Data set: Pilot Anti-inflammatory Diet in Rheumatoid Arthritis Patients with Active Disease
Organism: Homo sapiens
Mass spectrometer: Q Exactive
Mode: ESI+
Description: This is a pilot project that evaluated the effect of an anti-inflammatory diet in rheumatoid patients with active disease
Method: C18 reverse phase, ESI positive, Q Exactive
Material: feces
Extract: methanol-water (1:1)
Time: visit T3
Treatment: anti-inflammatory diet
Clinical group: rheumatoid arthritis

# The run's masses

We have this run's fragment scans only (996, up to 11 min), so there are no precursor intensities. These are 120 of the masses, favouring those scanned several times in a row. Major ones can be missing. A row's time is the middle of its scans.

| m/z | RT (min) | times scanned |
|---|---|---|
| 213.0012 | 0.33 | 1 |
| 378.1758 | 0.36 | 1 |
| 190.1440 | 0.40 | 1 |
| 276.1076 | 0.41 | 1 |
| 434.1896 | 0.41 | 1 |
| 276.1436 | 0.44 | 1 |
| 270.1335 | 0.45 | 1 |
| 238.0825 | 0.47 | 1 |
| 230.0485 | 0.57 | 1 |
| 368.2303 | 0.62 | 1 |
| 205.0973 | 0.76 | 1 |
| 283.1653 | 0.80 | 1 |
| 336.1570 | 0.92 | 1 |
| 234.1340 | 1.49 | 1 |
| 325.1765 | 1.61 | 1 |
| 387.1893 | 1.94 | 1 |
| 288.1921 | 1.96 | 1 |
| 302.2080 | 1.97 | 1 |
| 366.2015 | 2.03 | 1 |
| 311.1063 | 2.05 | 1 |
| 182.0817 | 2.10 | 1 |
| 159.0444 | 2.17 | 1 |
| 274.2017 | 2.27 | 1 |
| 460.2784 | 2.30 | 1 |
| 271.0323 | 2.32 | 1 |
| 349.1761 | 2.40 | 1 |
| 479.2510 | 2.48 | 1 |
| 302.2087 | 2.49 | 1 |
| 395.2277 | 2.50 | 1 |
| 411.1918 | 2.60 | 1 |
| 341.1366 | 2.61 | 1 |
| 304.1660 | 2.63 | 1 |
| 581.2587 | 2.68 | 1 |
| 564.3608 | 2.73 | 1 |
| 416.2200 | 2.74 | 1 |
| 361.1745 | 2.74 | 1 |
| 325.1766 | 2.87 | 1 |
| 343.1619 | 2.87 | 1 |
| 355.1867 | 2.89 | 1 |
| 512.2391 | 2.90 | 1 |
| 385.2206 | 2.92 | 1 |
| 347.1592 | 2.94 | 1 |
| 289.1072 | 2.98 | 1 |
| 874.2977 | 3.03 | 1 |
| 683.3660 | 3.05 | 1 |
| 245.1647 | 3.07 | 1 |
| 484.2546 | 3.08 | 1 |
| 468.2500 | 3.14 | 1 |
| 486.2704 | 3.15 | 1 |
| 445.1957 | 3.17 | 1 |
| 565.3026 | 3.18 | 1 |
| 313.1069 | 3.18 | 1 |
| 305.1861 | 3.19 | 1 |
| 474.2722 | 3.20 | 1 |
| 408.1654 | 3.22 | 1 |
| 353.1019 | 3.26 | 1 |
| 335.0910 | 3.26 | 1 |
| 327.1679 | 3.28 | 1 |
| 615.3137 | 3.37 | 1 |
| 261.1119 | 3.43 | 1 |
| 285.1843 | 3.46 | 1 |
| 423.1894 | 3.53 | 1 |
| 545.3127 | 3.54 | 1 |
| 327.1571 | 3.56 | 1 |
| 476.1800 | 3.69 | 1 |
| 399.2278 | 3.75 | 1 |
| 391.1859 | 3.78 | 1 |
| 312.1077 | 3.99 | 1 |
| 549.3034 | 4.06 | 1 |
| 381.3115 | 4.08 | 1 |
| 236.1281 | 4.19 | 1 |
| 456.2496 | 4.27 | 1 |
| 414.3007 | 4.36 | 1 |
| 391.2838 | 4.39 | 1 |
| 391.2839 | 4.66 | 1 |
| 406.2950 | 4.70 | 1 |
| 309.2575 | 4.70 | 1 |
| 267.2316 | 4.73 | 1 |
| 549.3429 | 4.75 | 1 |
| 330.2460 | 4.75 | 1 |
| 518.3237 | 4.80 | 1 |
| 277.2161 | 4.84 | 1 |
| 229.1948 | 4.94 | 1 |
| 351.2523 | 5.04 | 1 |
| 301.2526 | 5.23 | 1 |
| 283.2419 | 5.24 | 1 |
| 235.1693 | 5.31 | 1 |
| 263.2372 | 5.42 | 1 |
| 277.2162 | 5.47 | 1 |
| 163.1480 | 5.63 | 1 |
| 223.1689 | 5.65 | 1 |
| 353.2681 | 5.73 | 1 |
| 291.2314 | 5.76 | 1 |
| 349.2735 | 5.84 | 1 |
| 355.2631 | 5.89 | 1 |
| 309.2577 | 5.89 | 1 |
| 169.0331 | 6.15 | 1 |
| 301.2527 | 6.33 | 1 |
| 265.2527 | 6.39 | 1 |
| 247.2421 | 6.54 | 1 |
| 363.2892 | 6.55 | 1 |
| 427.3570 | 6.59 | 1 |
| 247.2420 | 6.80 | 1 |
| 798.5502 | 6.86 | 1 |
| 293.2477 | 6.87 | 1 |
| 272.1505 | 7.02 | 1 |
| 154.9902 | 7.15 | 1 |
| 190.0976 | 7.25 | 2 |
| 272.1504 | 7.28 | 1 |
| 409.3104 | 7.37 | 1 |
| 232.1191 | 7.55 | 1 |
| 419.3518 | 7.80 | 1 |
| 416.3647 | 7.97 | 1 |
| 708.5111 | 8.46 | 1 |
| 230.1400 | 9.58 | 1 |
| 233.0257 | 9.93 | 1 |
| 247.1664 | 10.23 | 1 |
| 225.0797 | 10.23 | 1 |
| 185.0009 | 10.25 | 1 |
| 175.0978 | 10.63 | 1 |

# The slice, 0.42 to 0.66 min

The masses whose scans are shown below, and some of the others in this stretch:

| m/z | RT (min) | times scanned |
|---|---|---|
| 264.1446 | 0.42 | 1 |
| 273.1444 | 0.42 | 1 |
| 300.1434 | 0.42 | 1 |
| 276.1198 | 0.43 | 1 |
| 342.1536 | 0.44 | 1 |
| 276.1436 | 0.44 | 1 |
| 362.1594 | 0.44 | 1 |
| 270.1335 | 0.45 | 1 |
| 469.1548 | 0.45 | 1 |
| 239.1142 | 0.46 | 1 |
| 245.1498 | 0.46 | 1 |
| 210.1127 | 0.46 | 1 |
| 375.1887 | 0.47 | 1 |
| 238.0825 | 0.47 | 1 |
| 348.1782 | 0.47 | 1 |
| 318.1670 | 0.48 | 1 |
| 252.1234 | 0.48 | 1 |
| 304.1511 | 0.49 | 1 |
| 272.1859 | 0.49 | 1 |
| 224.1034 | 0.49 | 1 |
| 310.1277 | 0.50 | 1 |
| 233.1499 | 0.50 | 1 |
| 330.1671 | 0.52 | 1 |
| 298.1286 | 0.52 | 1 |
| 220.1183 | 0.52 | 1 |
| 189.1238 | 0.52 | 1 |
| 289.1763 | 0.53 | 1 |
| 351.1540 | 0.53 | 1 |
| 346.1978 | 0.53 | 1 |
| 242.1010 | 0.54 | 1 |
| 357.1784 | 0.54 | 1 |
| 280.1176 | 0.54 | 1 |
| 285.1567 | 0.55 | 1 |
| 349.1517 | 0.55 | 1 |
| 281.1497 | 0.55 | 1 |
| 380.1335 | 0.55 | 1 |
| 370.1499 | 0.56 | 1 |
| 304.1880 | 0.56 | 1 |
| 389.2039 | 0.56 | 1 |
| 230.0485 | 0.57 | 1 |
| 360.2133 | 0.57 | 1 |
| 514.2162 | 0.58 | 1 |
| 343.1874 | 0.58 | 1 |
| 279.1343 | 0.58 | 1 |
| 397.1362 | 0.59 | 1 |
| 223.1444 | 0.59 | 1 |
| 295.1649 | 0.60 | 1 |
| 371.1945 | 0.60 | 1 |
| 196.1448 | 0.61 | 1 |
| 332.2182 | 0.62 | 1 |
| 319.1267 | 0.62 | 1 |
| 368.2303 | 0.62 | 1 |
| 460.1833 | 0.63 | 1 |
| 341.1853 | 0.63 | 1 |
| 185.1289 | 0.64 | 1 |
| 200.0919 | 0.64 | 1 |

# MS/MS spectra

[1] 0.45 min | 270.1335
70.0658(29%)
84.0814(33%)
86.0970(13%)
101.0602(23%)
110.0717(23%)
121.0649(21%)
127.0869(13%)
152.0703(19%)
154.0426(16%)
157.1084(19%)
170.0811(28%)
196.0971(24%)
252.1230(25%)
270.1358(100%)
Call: Tentative composition C13H20NO5+. Confidence 0.55.

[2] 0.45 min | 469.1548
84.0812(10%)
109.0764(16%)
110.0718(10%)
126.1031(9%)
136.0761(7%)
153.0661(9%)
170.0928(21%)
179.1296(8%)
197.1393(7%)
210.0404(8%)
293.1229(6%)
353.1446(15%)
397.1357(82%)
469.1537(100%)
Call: Candidate ion formulas, none certain: C23H25N4O5S+, score 0.10. By mass alone: 170.0928 C7H12N3O2+, 136.0761 C8H10NO+, 109.0764 C6H9N2+, 84.0812 C5H10N+.

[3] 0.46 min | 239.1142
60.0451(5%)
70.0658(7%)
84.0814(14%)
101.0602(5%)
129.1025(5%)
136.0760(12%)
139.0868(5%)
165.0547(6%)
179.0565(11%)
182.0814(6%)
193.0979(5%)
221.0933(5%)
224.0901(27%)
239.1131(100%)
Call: The ion is C10H15N4O3+. Confidence 0.99.

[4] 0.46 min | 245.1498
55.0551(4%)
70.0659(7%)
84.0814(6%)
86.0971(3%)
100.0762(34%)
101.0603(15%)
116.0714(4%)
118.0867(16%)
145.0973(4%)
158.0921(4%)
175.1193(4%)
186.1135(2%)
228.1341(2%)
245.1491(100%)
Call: The ion is C11H21N2O4+. This ion alone may not settle the call. Confidence 0.93.

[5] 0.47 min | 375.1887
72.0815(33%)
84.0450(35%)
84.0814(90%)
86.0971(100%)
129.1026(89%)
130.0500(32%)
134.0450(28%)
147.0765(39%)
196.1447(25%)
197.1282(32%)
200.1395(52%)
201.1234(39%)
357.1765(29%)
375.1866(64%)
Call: Tentatively Asp-Leu-Gln, CC(C)CC(NC(=O)C(N)CC(=O)O)C(=O)NC(CCC(N)=O)C(=O)O or a related isomer (C15H26N4O7, [M+H]+). Confidence 0.51.

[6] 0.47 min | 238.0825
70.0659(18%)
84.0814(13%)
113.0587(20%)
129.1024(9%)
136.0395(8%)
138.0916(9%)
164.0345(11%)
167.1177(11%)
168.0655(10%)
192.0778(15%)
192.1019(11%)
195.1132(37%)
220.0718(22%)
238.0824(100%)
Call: Losses from the precursor: H2O to 220.0718, CH2O2 to 192.0778. By mass alone: 138.0916 C8H12NO+, 84.0814 C5H10N+, 70.0659 C4H8N+.

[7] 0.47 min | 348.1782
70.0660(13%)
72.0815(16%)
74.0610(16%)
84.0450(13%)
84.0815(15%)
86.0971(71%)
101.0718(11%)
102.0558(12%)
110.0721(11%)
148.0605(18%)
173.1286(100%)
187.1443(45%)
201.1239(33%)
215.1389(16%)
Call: Likely formula C14H25N3O7 ([M+H]+, ion C14H26N3O7+). Confidence 0.98.
Candidates for C14H25N3O7 [M+H]+, with the chance of each: Leu-Ser-Glu, CC(C)CC(N)C(=O)NC(CO)C(=O)NC(CCC(=O)O)C(=O)O 14% | something else 86%

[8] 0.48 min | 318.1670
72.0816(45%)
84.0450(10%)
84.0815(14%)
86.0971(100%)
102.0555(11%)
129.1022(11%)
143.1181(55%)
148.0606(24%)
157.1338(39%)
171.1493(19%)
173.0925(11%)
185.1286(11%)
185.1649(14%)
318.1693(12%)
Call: Likely formula C13H23N3O6 ([M+H]+, ion C13H24N3O6+). Confidence 0.97. Likely class: Polypeptides.

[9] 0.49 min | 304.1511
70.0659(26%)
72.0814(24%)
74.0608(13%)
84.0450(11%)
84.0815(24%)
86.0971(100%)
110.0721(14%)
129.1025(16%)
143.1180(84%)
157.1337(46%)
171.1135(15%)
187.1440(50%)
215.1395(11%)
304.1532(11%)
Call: Likely formula C12H21N3O6 ([M+H]+, ion C12H22N3O6+). Confidence 0.95.
Candidates for C12H21N3O6 [M+H]+, with the chance of each: Gly-Ile-Asp, CCC(C)C(NC(=O)CN)C(=O)NC(CC(=O)O)C(=O)O 10% | Gly-Leu-Asp, CC(C)CC(NC(=O)CN)C(=O)NC(CC(=O)O)C(=O)O 6% | something else 84%

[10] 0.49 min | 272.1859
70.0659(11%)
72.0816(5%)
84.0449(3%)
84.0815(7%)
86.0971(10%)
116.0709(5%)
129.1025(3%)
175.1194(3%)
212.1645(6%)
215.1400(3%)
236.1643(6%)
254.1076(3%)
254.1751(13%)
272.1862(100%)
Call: Likely formula C14H25NO4 ([M+H]+, ion C14H26NO4+). Confidence 0.79.

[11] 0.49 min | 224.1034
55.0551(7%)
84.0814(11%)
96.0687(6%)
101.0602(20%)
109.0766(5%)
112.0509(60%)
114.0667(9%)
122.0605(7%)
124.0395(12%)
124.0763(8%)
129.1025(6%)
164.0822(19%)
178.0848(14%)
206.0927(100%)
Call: Likely formula C10H13N3O3 ([M+H]+, ion C10H14N3O3+). Confidence 0.77.

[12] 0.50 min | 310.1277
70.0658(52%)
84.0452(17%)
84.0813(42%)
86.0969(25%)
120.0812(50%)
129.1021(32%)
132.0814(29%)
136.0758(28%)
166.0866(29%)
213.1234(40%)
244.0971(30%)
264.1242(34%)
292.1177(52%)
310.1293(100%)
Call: Tentative composition C15H20NO6+. Confidence 0.78.

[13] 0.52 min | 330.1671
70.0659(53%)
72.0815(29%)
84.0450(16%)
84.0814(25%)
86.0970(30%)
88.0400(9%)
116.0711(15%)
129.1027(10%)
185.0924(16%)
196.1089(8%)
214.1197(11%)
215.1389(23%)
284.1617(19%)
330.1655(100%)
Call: Likely formula C14H23N3O6 ([M+H]+, ion C14H24N3O6+). Confidence 0.95.
Candidates for C14H23N3O6 [M+H]+, with the chance of each: Asp-Pro-Val, CC(C)C(NC(=O)C1CCCN1C(=O)C(N)CC(=O)O)C(=O)O 26% | Pro-Asp-Val, CC(C)C(NC(=O)C(CC(=O)O)NC(=O)C1CCCN1)C(=O)O 6% | something else 68%

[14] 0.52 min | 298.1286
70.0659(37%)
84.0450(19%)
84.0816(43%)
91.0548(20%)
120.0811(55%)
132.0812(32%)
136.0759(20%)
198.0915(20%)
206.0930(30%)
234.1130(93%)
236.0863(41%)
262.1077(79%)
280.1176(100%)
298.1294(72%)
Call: Likely formula C14H19NO6 ([M+H]+, ion C14H20NO6+). Confidence 0.88. Likely class: Carboxylic acids and derivatives.
Candidates for C14H19NO6 [M+H]+, with the chance of each: O=C(O)C(Cc1ccccc1)NCC1(O)OCC(O)C1O 24% | O=C(O)C(Cc1ccccc1)NCC(=O)C(O)C(O)CO 19% | something else 57%

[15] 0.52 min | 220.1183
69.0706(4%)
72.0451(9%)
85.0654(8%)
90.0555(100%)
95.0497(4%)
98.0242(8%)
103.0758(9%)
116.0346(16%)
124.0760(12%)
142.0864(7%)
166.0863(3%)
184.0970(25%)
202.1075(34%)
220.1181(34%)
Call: Level 2: pantothenic acid | C9H17NO5 | [M+H]+ | CC(C)(CO)C(O)C(=O)NCCC(=O)O. Compound class: Organooxygen compounds.

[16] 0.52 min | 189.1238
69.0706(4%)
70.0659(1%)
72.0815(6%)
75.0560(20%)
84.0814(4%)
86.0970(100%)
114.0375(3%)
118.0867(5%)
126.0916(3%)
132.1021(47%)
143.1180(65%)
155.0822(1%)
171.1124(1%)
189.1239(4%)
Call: Likely formula C8H16N2O3 ([M+H]+, ion C8H17N2O3+). Confidence 0.97. Likely class: Carboxylic acids and derivatives.
Candidates for C8H16N2O3 [M+H]+, with the chance of each: Gly-Ile, CCC(C)C(NC(=O)CN)C(=O)O 15% | Gly-Leu, CC(C)CC(NC(=O)CN)C(=O)O 12% | something else 73%

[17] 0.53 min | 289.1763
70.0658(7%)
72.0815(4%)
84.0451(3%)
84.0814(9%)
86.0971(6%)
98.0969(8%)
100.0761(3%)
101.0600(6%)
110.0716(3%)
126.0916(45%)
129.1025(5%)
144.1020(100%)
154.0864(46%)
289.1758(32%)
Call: Likely formula C13H24N2O5 ([M+H]+, ion C13H25N2O5+). Confidence 0.93. Likely class: Carboxylic acids and derivatives.

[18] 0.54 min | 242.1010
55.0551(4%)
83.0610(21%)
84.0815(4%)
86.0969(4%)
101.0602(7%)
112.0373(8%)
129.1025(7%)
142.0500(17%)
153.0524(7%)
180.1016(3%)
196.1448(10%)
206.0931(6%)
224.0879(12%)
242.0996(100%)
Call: Appears at about the same time as scan 15, and the two masses fit one molecule, C9H17NO5, as [M+H]+ there and [M+Na]+ here. The ion is then C9H17NNaO5+.

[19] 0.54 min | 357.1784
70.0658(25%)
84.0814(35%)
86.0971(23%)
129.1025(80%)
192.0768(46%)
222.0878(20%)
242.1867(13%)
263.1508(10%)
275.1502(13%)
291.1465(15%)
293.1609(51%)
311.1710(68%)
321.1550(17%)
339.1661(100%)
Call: Elutes with scan 5, and together they fit one molecule, C15H26N4O7, as [M+H]+ there and [M+H-H2O]+ here. So this ion is probably C15H25N4O6+.

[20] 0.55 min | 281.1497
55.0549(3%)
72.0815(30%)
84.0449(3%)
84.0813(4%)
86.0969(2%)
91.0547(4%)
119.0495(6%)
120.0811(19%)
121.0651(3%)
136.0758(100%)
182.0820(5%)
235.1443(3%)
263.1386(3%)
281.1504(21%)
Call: The ion is C14H21N2O4+. Confidence 1.00. Likely class: Carboxylic acids and derivatives.

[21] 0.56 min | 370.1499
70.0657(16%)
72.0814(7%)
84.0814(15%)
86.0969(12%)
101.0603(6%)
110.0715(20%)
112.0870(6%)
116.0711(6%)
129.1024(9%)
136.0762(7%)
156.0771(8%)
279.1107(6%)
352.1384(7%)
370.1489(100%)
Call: By mass alone: 156.0771 C6H10N3O2+, 110.0715 C5H8N3+, 86.0969 C5H12N+, 84.0814 C5H10N+, 70.0657 C4H8N+.

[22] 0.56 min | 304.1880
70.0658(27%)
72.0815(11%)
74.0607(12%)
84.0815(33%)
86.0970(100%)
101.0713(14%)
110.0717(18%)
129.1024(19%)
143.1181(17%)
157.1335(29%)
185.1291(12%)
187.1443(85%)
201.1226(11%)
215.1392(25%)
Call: Tentative composition C13H26N3O5+. A better scan would help confirm this. Confidence 0.53.
Candidates for C13H25N3O5 [M+H]+, with the chance of each: Thr-Leu-Ala, CC(C)CC(NC(=O)C(N)C(C)O)C(=O)NC(C)C(=O)O 13% | Thr-Ile-Ala, CCC(C)C(NC(=O)C(N)C(C)O)C(=O)NC(C)C(=O)O 5% | something else 82%

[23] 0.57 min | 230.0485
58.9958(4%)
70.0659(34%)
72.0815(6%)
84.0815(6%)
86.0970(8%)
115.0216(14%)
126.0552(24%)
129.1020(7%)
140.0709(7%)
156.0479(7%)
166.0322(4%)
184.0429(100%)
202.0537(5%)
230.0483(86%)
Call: Likely formula C9H11NO4S ([M+H]+, ion C9H12NO4S+). Confidence 0.78.
Candidates for C9H11NO4S [M+H]+, with the chance of each: CC1=C(C)C(=O)N(C(CS)C(=O)O)C1=O (in silico) 7% | CC1=C(O)C(=O)C2(C)SCC(C(=O)O)N12 5% | something else 88%

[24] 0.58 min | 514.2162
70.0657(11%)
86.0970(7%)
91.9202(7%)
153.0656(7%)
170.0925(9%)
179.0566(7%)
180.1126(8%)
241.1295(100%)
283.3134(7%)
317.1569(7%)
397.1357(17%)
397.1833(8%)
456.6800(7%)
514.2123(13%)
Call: Candidate ion formulas, none certain: C24H33N3NaO8+, score 0.10. By mass alone: 170.0925 C7H12N3O2+, 86.0970 C5H12N+, 70.0657 C4H8N+.

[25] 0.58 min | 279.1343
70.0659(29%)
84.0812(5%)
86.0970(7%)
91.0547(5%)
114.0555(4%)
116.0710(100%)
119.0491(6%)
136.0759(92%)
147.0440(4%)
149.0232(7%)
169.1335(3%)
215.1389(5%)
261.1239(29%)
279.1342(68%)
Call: Putatively tyrosyl-proline (C14H18N2O4, [M+H]+): NC(Cc1ccc(O)cc1)C(=O)N1CCCC1C(=O)O

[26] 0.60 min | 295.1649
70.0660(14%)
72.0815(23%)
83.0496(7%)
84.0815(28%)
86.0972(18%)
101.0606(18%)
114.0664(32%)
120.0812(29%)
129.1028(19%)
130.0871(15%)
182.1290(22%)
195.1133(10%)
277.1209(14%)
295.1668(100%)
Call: The ion is C15H23N2O4+. A better scan would help confirm this. Confidence 0.97.

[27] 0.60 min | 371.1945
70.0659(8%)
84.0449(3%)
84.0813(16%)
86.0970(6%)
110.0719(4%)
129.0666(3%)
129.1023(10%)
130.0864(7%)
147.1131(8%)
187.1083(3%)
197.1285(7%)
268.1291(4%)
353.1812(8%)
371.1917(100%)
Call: By mass alone: 147.1131 C6H15N2O2+, 86.0970 C5H12N+, 84.0813 C5H10N+, 84.0449 C4H6NO+, 70.0659 C4H8N+.

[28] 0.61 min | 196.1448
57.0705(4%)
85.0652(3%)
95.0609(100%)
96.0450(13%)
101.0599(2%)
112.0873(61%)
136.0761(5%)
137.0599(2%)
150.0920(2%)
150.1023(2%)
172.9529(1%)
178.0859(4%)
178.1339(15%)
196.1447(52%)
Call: Likely formula C10H17N3O ([M+H]+, ion C10H18N3O+). Confidence 0.98. Likely class: Fatty Acyls.

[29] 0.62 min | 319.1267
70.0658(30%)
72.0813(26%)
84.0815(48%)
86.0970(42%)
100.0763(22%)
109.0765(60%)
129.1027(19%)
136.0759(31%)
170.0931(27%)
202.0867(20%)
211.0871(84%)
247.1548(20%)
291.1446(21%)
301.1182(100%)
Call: By mass alone: 136.0759 C8H10NO+, 109.0765 C6H9N2+, 86.0970 C5H12N+, 84.0815 C5H10N+, 70.0658 C4H8N+.

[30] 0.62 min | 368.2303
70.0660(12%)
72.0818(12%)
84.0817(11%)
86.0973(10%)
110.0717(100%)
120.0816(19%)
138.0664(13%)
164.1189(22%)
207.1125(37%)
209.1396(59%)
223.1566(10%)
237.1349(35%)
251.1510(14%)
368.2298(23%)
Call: Likely formula C17H29N5O4 ([M+H]+, ion C17H30N5O4+). Confidence 0.97.
Candidates for C17H29N5O4 [M+H]+, with the chance of each: CCC(C)C(NC(=O)C(NC(=O)C(N)Cc1cnc[nH]1)C(C)C)C(=O)O 17% | CC(C)CC(NC(=O)C(NC(=O)C(N)Cc1cnc[nH]1)C(C)C)C(=O)O 6% | something else 77%

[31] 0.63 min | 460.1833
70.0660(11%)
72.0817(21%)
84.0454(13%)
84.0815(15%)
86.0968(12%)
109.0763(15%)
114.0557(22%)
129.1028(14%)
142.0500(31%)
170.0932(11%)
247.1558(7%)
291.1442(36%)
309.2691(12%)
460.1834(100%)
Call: Candidate ion formulas, none certain: C21H26N5O7+, score 0.22. By mass alone: 142.0500 C6H8NO3+, 114.0557 C5H8NO2+, 109.0763 C6H9N2+, 84.0815 C5H10N+, 72.0817 C4H10N+.

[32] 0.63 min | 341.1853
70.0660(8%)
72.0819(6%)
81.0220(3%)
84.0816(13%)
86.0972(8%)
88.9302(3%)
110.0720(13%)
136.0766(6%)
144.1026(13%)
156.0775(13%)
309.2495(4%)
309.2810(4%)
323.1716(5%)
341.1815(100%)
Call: By mass alone: 144.1026 C7H14NO2+, 136.0766 C8H10NO+, 86.0972 C5H12N+, 84.0816 C5H10N+, 70.0660 C4H8N+.

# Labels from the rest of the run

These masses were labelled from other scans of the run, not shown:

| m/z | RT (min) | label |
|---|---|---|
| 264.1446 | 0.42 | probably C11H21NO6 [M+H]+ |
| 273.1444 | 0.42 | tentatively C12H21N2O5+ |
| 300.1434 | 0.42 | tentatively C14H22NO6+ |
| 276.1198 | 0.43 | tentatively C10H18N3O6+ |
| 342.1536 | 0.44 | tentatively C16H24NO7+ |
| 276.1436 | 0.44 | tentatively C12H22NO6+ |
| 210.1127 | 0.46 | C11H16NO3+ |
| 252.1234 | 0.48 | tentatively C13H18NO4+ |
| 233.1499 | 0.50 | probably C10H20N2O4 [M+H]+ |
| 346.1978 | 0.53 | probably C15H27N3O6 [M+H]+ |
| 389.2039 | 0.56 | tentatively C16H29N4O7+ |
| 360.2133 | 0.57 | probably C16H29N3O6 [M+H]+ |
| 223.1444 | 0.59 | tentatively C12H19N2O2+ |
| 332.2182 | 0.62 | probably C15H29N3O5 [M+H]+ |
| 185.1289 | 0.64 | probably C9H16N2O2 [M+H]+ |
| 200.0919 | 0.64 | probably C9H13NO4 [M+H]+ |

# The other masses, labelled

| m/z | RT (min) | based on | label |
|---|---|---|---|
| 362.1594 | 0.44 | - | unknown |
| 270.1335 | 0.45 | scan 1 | tentatively C13H20NO5+ |
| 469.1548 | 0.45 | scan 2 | unknown |
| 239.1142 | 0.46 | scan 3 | C10H15N4O3+ |
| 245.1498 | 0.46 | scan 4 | probably C11H21N2O4+ |
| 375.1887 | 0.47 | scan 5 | tentatively Asp-Leu-Gln or an isomer, C15H26N4O7 [M+H]+ |
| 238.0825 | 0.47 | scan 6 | unknown |
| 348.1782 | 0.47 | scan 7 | probably C14H25N3O7 [M+H]+ |
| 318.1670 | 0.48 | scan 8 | probably C13H23N3O6 [M+H]+ |
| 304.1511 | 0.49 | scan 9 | probably C12H21N3O6 [M+H]+ |
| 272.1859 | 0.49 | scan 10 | probably C14H25NO4 [M+H]+ |
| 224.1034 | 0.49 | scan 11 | probably C10H13N3O3 [M+H]+ |
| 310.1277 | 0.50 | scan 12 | tentatively C15H20NO6+ |
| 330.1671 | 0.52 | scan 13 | probably C14H23N3O6 [M+H]+ |
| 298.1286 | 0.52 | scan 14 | probably C14H19NO6 [M+H]+ |
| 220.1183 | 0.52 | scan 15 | putatively pantothenic acid, C9H17NO5 [M+H]+ |
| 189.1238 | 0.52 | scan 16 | probably C8H16N2O3 [M+H]+ |
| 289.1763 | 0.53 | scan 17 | probably C13H24N2O5 [M+H]+ |
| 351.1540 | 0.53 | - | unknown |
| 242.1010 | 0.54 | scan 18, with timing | probably [M+Na]+ of the molecule that gives 220.1183 (putatively pantothenic acid) |
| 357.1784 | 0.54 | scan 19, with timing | probably [M+H-H2O]+ of the molecule that gives 375.1887 (tentatively Asp-Leu-Gln or an isomer) |
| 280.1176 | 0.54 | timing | probably [M+H-H2O]+ of the molecule that gives 298.1286 (C14H19NO6) |
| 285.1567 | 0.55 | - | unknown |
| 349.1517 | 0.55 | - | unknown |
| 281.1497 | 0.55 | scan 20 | C14H21N2O4+ |
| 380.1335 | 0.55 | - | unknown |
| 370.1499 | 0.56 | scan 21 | unknown |
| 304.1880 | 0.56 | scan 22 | tentatively C13H26N3O5+ |
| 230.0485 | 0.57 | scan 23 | probably C9H11NO4S [M+H]+ |
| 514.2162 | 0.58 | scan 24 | unknown |
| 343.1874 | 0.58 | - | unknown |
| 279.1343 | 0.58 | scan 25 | putatively tyrosyl-proline, C14H18N2O4 [M+H]+ |
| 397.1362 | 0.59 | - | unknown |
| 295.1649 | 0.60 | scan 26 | probably C15H23N2O4+ |
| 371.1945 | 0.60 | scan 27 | unknown |
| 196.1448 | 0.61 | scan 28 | probably C10H17N3O [M+H]+ |
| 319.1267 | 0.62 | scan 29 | unknown |
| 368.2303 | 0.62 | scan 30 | probably C17H29N5O4 [M+H]+ |
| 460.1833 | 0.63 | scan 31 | unknown |
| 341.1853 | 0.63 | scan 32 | unknown |

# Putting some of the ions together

- At 0.47 min, 2 masses probably come from one molecule, tentatively Asp-Leu-Gln or an isomer (C15H26N4O7): 375.1887 [M+H]+ and 357.1784 [M+H-H2O]+.
- At 0.52 min, 2 masses probably come from one molecule, C14H19NO6: 298.1286 [M+H]+ and 280.1176 [M+H-H2O]+.
- At 0.52 min, 2 masses probably come from one molecule, putatively pantothenic acid (C9H17NO5): 220.1183 [M+H]+ and 242.1010 [M+Na]+.